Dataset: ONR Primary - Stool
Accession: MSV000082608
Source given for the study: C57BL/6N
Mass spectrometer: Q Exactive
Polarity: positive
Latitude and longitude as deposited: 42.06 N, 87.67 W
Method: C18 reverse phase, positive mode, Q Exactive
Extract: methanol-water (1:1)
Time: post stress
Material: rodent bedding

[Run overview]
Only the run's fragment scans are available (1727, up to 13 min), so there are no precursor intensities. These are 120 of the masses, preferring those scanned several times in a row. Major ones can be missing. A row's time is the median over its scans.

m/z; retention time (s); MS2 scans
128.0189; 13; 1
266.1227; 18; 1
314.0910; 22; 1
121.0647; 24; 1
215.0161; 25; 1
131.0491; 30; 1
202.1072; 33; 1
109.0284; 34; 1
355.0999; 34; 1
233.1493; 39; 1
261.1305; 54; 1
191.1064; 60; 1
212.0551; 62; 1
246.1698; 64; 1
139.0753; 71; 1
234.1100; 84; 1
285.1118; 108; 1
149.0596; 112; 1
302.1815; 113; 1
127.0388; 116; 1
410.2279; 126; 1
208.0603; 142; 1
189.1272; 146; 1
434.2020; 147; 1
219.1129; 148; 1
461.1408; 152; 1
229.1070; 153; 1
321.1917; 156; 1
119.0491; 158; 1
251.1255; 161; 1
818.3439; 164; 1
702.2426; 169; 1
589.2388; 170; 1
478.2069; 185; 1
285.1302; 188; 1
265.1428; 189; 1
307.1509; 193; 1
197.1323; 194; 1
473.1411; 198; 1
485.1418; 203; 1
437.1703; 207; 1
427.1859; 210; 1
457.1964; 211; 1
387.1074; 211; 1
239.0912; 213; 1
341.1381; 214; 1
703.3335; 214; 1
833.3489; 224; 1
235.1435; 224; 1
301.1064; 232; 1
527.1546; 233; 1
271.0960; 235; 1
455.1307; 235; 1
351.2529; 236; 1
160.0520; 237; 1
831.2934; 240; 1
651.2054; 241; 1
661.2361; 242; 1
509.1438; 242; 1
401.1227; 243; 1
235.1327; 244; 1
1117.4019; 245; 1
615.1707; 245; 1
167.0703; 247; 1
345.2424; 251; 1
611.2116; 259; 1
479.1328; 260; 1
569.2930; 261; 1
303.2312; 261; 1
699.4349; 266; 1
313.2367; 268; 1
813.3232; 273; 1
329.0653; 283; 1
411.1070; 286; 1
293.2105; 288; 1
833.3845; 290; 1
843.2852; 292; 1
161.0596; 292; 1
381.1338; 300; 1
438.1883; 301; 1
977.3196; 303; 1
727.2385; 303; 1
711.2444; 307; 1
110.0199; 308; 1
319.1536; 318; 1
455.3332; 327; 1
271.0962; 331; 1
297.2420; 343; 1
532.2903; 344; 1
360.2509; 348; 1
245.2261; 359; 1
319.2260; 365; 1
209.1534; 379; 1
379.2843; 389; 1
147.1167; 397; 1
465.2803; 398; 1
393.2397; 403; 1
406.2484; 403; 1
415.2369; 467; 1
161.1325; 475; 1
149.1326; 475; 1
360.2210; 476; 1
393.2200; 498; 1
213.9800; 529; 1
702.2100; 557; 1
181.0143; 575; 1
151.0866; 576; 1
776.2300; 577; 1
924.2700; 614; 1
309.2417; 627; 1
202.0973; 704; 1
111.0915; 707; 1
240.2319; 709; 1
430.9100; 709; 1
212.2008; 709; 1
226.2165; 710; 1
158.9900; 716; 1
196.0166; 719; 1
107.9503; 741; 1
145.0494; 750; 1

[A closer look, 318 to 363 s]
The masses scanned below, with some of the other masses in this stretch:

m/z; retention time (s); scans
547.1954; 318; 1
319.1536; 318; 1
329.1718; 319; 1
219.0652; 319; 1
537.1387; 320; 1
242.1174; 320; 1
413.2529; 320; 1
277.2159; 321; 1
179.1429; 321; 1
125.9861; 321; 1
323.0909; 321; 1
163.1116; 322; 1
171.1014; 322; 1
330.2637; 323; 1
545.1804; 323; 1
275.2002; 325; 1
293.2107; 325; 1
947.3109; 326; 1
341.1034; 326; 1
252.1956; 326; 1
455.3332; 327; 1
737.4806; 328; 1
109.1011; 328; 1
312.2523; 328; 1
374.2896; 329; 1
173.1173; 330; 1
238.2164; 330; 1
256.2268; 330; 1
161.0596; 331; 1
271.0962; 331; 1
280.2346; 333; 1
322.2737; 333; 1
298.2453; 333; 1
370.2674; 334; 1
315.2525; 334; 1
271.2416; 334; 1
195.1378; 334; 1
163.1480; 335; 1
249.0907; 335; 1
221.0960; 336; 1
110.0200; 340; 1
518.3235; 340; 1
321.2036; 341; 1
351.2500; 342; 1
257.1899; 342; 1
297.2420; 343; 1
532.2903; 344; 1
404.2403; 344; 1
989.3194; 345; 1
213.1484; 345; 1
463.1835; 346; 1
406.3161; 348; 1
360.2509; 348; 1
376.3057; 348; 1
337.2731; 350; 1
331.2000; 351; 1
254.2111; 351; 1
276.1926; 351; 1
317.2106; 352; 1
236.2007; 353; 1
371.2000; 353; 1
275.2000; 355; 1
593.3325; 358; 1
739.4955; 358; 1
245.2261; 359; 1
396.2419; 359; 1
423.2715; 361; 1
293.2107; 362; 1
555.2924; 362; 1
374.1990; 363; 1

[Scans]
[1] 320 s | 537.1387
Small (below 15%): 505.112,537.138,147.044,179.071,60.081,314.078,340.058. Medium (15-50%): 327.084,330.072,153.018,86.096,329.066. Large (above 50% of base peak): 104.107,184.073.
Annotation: Precursor loses CH4O to 505.112. Fragments with one fitting formula: 104.107 C5H14NO+, 86.096 C5H12N+, 60.081 C3H10N+. No confident formula. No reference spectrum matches.

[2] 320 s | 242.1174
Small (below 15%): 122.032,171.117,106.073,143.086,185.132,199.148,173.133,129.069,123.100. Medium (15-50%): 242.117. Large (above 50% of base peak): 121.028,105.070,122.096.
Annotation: The ion is C15H16NO2+. Likely class: Benzene and substituted derivatives.
Annotated peaks:
m/z 105.070 C8H9+
m/z 121.028 C7H5O2+
m/z 122.096 C8H12N+
m/z 242.117 C15H16NO2+ precursor

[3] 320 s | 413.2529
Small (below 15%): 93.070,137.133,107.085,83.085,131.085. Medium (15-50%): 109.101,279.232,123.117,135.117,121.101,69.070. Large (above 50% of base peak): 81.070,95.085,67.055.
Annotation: The ion is C22H37O7+.
Annotated peaks:
m/z 67.055 C5H7+
m/z 69.070 C5H9+
m/z 81.070 C6H9+
m/z 83.085 C6H11+
m/z 93.070 C7H9+
m/z 95.085 C7H11+
m/z 107.085 C8H11+
m/z 109.101 C8H13+
m/z 121.101 C9H13+
m/z 123.117 C9H15+
m/z 131.085 C10H11+
m/z 135.117 C10H15+
m/z 137.133 C10H17+
m/z 279.232 C18H31O2+

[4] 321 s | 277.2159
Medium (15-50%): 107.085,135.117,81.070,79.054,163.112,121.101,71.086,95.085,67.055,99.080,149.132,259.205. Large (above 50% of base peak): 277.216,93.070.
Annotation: The ion is C18H29O2+.
Annotated peaks:
m/z 67.055 C5H7+
m/z 71.086 C5H11+
m/z 79.054 C6H7+
m/z 81.070 C6H9+
m/z 93.070 C7H9+
m/z 95.085 C7H11+
m/z 99.080 C6H11O+
m/z 107.085 C8H11+
m/z 121.101 C9H13+
m/z 135.117 C10H15+
m/z 149.132 C11H17+
m/z 163.112 C11H15O+
m/z 259.205 C18H27O+ (H2O lost)
m/z 277.216 C18H29O2+ precursor

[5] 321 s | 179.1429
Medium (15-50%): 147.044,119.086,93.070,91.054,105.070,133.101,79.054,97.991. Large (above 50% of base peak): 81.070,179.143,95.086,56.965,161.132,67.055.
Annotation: The ion is C12H19O+.
Annotated peaks:
m/z 67.055 C5H7+
m/z 79.054 C6H7+
m/z 81.070 C6H9+ (C6H10O lost)
m/z 91.054 C7H7+ (C5H12O lost)
m/z 93.070 C7H9+ (C5H10O lost)
m/z 95.086 C7H11+ (C5H8O lost)
m/z 105.070 C8H9+ (C4H10O lost)
m/z 119.086 C9H11+ (C3H8O lost)
m/z 133.101 C10H13+ (C2H6O lost)
m/z 161.132 C12H17+ (H2O lost)
m/z 179.143 C12H19O+ precursor
Structure candidates for C12H18O [M+H]+, most likely first:
2-cyclohexylidenecyclohexan-1-one, O=C1CCCCC1=C1CCCCC1, p=0.22
dodeca-2,4,6-trienal, CCCCCC=CC=CC=CC=O, p=0.05
something else, p=0.73

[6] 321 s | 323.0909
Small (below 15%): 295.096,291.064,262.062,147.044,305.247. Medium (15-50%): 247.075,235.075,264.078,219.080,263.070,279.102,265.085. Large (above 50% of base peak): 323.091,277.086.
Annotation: The ion is C19H15O5+.
Annotated peaks:
m/z 147.044 C9H7O2+
m/z 219.080 C16H11O+
m/z 235.075 C16H11O2+ (C3H4O3 lost)
m/z 247.075 C17H11O2+ (C2H4O3 lost)
m/z 262.062 C17H10O3+•
m/z 263.070 C17H11O3+ (C2H4O2 lost)
m/z 264.078 C17H12O3+•
m/z 277.086 C18H13O3+ (CH2O2 lost)
m/z 279.102 C18H15O3+ (CO2 lost)
m/z 291.064 C18H11O4+ (CH4O lost)
m/z 295.096 C18H15O4+ (CO lost)
m/z 323.091 C19H15O5+ precursor

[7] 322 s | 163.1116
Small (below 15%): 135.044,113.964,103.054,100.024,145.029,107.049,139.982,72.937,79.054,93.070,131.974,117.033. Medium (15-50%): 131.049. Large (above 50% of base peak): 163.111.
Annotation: The ion is C11H15O+. This scan alone may not settle the call.

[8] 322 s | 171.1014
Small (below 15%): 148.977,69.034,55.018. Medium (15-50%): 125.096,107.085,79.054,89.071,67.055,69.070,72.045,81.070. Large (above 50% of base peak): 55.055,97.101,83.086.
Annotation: The ion is C9H15O3+. Likely class: Lactones.
Annotated peaks:
m/z 55.018 C3H3O+
m/z 55.055 C4H7+
m/z 67.055 C5H7+
m/z 69.034 C4H5O+
m/z 69.070 C5H9+
m/z 79.054 C6H7+ (C3H8O3 lost)
m/z 81.070 C6H9+ (C3H6O3 lost)
m/z 83.086 C6H11+ (C3H4O3 lost)
m/z 97.101 C7H13+ (C2H2O3 lost)
m/z 107.085 C8H11+ (CH2O2 + H2O lost)
m/z 125.096 C8H13O+ (CH2O2 lost)

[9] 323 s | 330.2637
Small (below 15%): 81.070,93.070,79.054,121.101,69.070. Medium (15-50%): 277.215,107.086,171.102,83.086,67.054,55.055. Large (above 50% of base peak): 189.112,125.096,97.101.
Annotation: The ion is C18H36NO4+. Likely class: Fatty Acyls.
Annotated peaks:
m/z 55.055 C4H7+
m/z 67.054 C5H7+
m/z 69.070 C5H9+
m/z 79.054 C6H7+
m/z 81.070 C6H9+
m/z 83.086 C6H11+
m/z 93.070 C7H9+
m/z 97.101 C7H13+
m/z 107.086 C8H11+
m/z 121.101 C9H13+
m/z 125.096 C8H13O+
m/z 171.102 C9H15O3+
m/z 189.112 C9H17O4+
m/z 277.215 C18H29O2+ (2 H2O + NH3 lost)

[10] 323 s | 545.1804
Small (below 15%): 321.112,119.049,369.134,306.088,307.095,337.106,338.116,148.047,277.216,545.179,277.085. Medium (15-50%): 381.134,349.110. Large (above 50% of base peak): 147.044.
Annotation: The ion is C31H29O9+.
Annotated peaks:
m/z 119.049 C8H7O+
m/z 147.044 C9H7O2+
m/z 307.095 C19H15O4+
m/z 321.112 C20H17O4+
m/z 369.134 C21H21O6+
m/z 381.134 C22H21O6+
m/z 545.179 C31H29O9+ precursor

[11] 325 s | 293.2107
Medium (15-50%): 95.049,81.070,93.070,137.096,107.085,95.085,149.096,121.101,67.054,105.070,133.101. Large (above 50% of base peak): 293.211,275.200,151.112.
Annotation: The ion is C18H29O3+.
Annotated peaks:
m/z 67.054 C5H7+
m/z 81.070 C6H9+
m/z 93.070 C7H9+
m/z 95.049 C6H7O+
m/z 95.085 C7H11+
m/z 105.070 C8H9+
m/z 107.085 C8H11+
m/z 121.101 C9H13+
m/z 133.101 C10H13+
m/z 137.096 C9H13O+
m/z 149.096 C10H13O+
m/z 151.112 C10H15O+
m/z 275.200 C18H27O2+ (H2O lost)
m/z 293.211 C18H29O3+ precursor

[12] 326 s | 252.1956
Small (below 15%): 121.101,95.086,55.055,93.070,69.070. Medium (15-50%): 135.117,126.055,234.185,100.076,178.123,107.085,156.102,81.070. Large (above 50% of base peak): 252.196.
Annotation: The ion is C15H26NO2+.
Annotated peaks:
m/z 55.055 C4H7+
m/z 69.070 C5H9+
m/z 81.070 C6H9+
m/z 93.070 C7H9+
m/z 95.086 C7H11+
m/z 100.076 C5H10NO+
m/z 107.085 C8H11+
m/z 121.101 C9H13+
m/z 126.055 C6H8NO2+
m/z 135.117 C10H15+
m/z 156.102 C8H14NO2+ (C7H12 lost)
m/z 178.123 C11H16NO+ (C4H10O lost)
m/z 234.185 C15H24NO+ (H2O lost)
m/z 252.196 C15H26NO2+ precursor

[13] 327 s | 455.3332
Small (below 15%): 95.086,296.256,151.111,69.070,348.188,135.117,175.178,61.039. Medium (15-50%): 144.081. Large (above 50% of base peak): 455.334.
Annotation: Fragments with one fitting formula: 144.081 C10H10N+, 135.117 C10H15+, 95.086 C7H11+, 69.070 C5H9+. No confident formula. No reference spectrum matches.

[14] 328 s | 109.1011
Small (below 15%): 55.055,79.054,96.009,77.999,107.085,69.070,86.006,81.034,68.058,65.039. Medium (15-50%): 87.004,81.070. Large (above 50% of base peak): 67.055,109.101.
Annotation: The ion is C8H13+.
Annotated peaks:
m/z 55.055 C4H7+ (C4H6 lost)
m/z 67.055 C5H7+ (C3H6 lost)
m/z 79.054 C6H7+ (C2H6 lost)
m/z 81.070 C6H9+ (C2H4 lost)
m/z 109.101 C8H13+ precursor

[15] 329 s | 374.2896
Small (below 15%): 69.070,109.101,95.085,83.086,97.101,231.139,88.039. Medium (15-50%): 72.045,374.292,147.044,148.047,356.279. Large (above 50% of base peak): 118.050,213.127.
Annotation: Ion C20H40NO5+, likely [M+H]+ of C20H39NO5; structure open.
Annotated peaks:
m/z 69.070 C5H9+
m/z 72.045 C3H6NO+
m/z 83.086 C6H11+
m/z 88.039 C3H6NO2+
m/z 95.085 C7H11+
m/z 97.101 C7H13+
m/z 109.101 C8H13+
m/z 118.050 C4H8NO3+
m/z 147.044 C9H7O2+
m/z 356.279 C20H38NO4+ (H2O lost)
m/z 374.292 C20H40NO5+ precursor

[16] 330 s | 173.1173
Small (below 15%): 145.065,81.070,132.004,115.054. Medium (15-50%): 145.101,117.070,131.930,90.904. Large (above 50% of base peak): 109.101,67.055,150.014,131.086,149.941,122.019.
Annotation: Ion C9H17O3+, likely [M+H]+ of C9H16O3; structure open.

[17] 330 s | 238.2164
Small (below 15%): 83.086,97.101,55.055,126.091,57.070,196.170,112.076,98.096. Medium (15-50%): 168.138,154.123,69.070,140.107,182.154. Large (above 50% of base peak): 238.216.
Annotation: The ion is C15H28NO+.
Annotated peaks:
m/z 55.055 C4H7+
m/z 57.070 C4H9+
m/z 69.070 C5H9+
m/z 83.086 C6H11+
m/z 97.101 C7H13+
m/z 98.096 C6H12N+
m/z 112.076 C6H10NO+
m/z 126.091 C7H12NO+
m/z 140.107 C8H14NO+ (C7H14 lost)
m/z 154.123 C9H16NO+ (C6H12 lost)
m/z 168.138 C10H18NO+ (C5H10 lost)
m/z 182.154 C11H20NO+ (C4H8 lost)
m/z 196.170 C12H22NO+ (C3H6 lost)
m/z 238.216 C15H28NO+ precursor

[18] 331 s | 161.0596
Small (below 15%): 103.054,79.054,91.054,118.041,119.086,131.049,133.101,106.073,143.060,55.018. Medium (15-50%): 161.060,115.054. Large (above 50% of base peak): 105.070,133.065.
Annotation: The ion is C10H9O2+.
Annotated peaks:
m/z 79.054 C6H7+ (C4H2O2 lost)
m/z 91.054 C7H7+ (C3H2O2 lost)
m/z 103.054 C8H7+ (C2H2O2 lost)
m/z 105.070 C8H9+ (C2O2 lost)
m/z 115.054 C9H7+ (CH2O2 lost)
m/z 131.049 C9H7O+ (CH2O lost)
m/z 133.065 C9H9O+ (CO lost)
m/z 161.060 C10H9O2+ precursor

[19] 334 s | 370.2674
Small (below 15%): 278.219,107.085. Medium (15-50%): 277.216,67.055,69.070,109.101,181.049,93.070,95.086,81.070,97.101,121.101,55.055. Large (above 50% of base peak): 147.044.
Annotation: Fragments with one fitting formula: 121.101 C9H13+, 109.101 C8H13+, 107.085 C8H11+, 97.101 C7H13+, 95.086 C7H11+, 93.070 C7H9+, 81.070 C6H9+, 69.070 C5H9+, 67.055 C5H7+, 55.055 C4H7+. No confident formula. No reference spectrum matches.

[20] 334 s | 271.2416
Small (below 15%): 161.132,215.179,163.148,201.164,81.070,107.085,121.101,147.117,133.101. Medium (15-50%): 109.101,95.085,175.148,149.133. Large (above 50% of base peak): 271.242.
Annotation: The ion is C20H31+.
Annotated peaks:
m/z 81.070 C6H9+
m/z 95.085 C7H11+
m/z 107.085 C8H11+
m/z 109.101 C8H13+
m/z 121.101 C9H13+
m/z 133.101 C10H13+
m/z 147.117 C11H15+
m/z 149.133 C11H17+
m/z 161.132 C12H17+
m/z 163.148 C12H19+
m/z 175.148 C13H19+ (C7H12 lost)
m/z 201.164 C15H21+ (C5H10 lost)
m/z 215.179 C16H23+ (C4H8 lost)
m/z 271.242 C20H31+ precursor

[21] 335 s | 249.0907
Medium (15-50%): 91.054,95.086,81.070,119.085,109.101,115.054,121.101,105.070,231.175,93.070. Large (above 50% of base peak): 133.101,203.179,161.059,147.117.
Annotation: Tentative composition C17H13O2+.

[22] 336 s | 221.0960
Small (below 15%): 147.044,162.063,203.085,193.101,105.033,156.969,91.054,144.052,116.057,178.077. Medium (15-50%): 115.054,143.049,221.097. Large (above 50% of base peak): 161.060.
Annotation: Ion C16H13O+, likely [M+H]+ of C16H12O; structure open.

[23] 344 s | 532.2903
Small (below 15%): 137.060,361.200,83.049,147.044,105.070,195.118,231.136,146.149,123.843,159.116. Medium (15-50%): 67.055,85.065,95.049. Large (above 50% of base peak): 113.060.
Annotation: [M+NH4]+ of C29H38O8; probably iso-Roridine E, CC1=CC(=O)OCC23CCC(C)=CC2OC2CC(OC(=O)C=CC=CC(C(C)O)OCC1)C3(C)C21CO1 or a near isomer.
Annotated peaks:
m/z 67.055 C5H7+
m/z 83.049 C5H7O+
m/z 85.065 C5H9O+
m/z 95.049 C6H7O+
m/z 113.060 C6H9O2+
m/z 137.060 C8H9O2+
m/z 147.044 C9H7O2+
m/z 361.200 C21H29O5+
Structure candidates for C29H38O8 [M+NH4]+, most likely first:
iso-Roridine E, CC1=CC(=O)OCC23CCC(C)=CC2OC2CC(OC(=O)C=CC=CC(C(C)O)OCC1)C3(C)C21CO1, p=0.39
Isororidin p, CC1=CC(=O)OCC23CCC(C)=CC2OC2CC(OC(=O)C=CC=CC(O)C(C)OCC1)C3(C)C21CO1, p=0.10
Miophytocen B, C=C1CCC23COC(=O)C=C(C)CCOC(C(C)O)C=CC=CC(=O)OC4CC5OC2C1CC5(O)C43C, p=0.08
CC1=CC(=O)OCC23CCC(C)=CC2OC2CC(OC(=O)C=CC=CC(C(C)O)OCC1)C3(C)C1OC21, p=0.08
something else, p=0.35

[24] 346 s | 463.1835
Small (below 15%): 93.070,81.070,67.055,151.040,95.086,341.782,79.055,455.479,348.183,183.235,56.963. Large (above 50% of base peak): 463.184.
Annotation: Tentatively Diferuloyl putrescine, COc1cc(C=CC(=O)NCCCCNC(=O)C=Cc2ccc(O)c(OC)c2)ccc1O (C24H28N2O6, [M+Na]+). Likely class: Cinnamic acids and derivatives. This ion alone may not settle the call.
Annotated peaks:
m/z 67.055 C5H7+
m/z 79.055 C6H7+
m/z 81.070 C6H9+
m/z 93.070 C7H9+
m/z 95.086 C7H11+
m/z 151.040 C8H7O3+
m/z 348.183 C22H24N2O2+•
m/z 463.184 C24H28N2NaO6+ precursor

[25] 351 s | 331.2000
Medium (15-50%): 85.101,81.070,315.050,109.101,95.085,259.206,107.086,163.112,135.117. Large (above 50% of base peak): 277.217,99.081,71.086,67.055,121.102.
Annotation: Fragments with one fitting formula: 163.112 C11H15O+, 135.117 C10H15+, 121.102 C9H13+, 109.101 C8H13+, 107.086 C8H11+, 99.081 C6H11O+, 95.085 C7H11+, 85.101 C6H13+, 81.070 C6H9+, 71.086 C5H11+, 67.055 C5H7+. No confident formula. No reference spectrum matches.

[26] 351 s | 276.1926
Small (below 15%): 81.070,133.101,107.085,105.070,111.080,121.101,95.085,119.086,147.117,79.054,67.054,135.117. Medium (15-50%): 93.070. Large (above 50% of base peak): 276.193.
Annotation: Ion C15H27NNaO2+, likely [M+Na]+ of C15H27NO2; structure open. This ion alone may not settle the call.
Annotated peaks:
m/z 67.054 C5H7+
m/z 79.054 C6H7+
m/z 81.070 C6H9+
m/z 93.070 C7H9+
m/z 95.085 C7H11+
m/z 105.070 C8H9+
m/z 107.085 C8H11+
m/z 111.080 C7H11O+
m/z 119.086 C9H11+
m/z 121.101 C9H13+
m/z 133.101 C10H13+
m/z 135.117 C10H15+
m/z 147.117 C11H15+
m/z 276.193 C15H27NNaO2+ precursor

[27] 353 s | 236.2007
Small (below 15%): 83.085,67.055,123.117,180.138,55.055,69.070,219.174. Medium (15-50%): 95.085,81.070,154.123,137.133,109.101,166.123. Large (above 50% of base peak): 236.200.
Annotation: The ion is C15H26NO+.
Annotated peaks:
m/z 55.055 C4H7+
m/z 67.055 C5H7+
m/z 69.070 C5H9+
m/z 81.070 C6H9+
m/z 83.085 C6H11+
m/z 95.085 C7H11+
m/z 109.101 C8H13+
m/z 123.117 C9H15+
m/z 137.133 C10H17+ (C5H9NO lost)
m/z 154.123 C9H16NO+ (C6H10 lost)
m/z 166.123 C10H16NO+ (C5H10 lost)
m/z 180.138 C11H18NO+ (C4H8 lost)
m/z 219.174 C15H23O+ (NH3 lost)
m/z 236.200 C15H26NO+ precursor

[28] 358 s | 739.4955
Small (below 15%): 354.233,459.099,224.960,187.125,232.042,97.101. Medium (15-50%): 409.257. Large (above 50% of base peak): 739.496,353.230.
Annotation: Tentative composition C39H72NaO11+.
Annotated peaks:
m/z 97.101 C7H13+
m/z 353.230 C18H34NaO5+
m/z 409.257 C21H38NaO6+
m/z 739.496 C39H72NaO11+ precursor

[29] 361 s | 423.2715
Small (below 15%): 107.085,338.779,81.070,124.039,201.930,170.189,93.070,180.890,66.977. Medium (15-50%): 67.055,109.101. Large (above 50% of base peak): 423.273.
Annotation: Fragments with one fitting formula: 124.039 C6H6NO2+, 109.101 C8H13+, 107.085 C8H11+, 93.070 C7H9+, 81.070 C6H9+, 67.055 C5H7+. No confident formula. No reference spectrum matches.

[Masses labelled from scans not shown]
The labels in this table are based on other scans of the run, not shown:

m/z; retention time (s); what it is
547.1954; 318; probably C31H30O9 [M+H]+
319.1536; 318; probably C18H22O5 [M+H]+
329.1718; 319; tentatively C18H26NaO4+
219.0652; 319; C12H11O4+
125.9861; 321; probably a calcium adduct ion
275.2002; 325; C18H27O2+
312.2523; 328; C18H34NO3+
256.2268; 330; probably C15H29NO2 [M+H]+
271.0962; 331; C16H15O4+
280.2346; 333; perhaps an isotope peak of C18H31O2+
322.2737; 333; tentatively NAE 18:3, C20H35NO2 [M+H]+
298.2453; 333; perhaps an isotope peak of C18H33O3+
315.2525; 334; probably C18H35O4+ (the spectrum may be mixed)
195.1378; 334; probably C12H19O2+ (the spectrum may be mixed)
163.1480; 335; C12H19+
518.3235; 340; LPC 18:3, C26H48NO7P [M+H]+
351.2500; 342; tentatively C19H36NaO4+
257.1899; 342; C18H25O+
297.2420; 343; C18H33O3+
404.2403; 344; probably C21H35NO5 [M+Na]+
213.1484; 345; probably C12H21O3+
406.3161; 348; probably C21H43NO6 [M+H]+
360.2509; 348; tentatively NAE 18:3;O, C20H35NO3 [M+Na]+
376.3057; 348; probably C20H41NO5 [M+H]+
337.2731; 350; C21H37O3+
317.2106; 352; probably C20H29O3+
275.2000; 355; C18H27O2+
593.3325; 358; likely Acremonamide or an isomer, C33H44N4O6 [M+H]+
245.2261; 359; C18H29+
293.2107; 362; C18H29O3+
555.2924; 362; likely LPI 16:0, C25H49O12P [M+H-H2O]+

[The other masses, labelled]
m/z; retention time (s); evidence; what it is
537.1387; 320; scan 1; no label
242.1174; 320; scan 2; C15H16NO2+
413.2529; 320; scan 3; C22H37O7+
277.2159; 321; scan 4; C18H29O2+
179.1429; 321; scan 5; C12H19O+
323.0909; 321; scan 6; C19H15O5+
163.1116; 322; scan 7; probably C11H15O+
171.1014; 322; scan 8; C9H15O3+
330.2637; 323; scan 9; C18H36NO4+
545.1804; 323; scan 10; C31H29O9+
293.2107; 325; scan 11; C18H29O3+
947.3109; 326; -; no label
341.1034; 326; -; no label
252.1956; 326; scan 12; C15H26NO2+
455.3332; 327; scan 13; no label
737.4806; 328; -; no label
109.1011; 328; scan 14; C8H13+
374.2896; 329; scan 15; probably C20H39NO5 [M+H]+
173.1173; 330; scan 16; probably C9H16O3 [M+H]+
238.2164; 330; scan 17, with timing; probably [M+H-H2O]+ of the molecule that gives 256.2268 (C15H29NO2)
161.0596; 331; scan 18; C10H9O2+
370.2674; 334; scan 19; no label
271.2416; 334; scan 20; C20H31+
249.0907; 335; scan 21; tentatively C17H13O2+
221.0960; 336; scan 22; probably C16H12O [M+H]+
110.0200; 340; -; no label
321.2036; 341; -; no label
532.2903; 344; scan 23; likely iso-Roridine E or an isomer, C29H38O8 [M+NH4]+
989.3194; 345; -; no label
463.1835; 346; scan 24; tentatively Diferuloyl putrescine, C24H28N2O6 [M+Na]+
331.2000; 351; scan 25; no label
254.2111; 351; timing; probably [M+H]+ of the molecule that gives 276.1926 (C15H27NO2)
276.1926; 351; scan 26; probably C15H27NO2 [M+Na]+
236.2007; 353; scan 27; C15H26NO+
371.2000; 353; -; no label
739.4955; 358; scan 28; tentatively C39H72NaO11+
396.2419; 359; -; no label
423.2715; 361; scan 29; no label
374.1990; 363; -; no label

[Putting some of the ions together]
- At 330 s, 2 masses probably come from one molecule, C15H29NO2: 256.2268 [M+H]+ and 238.2164 [M+H-H2O]+.
- At 351 s, 2 masses probably come from one molecule, C15H27NO2: 276.1926 [M+Na]+ and 254.2111 [M+H]+.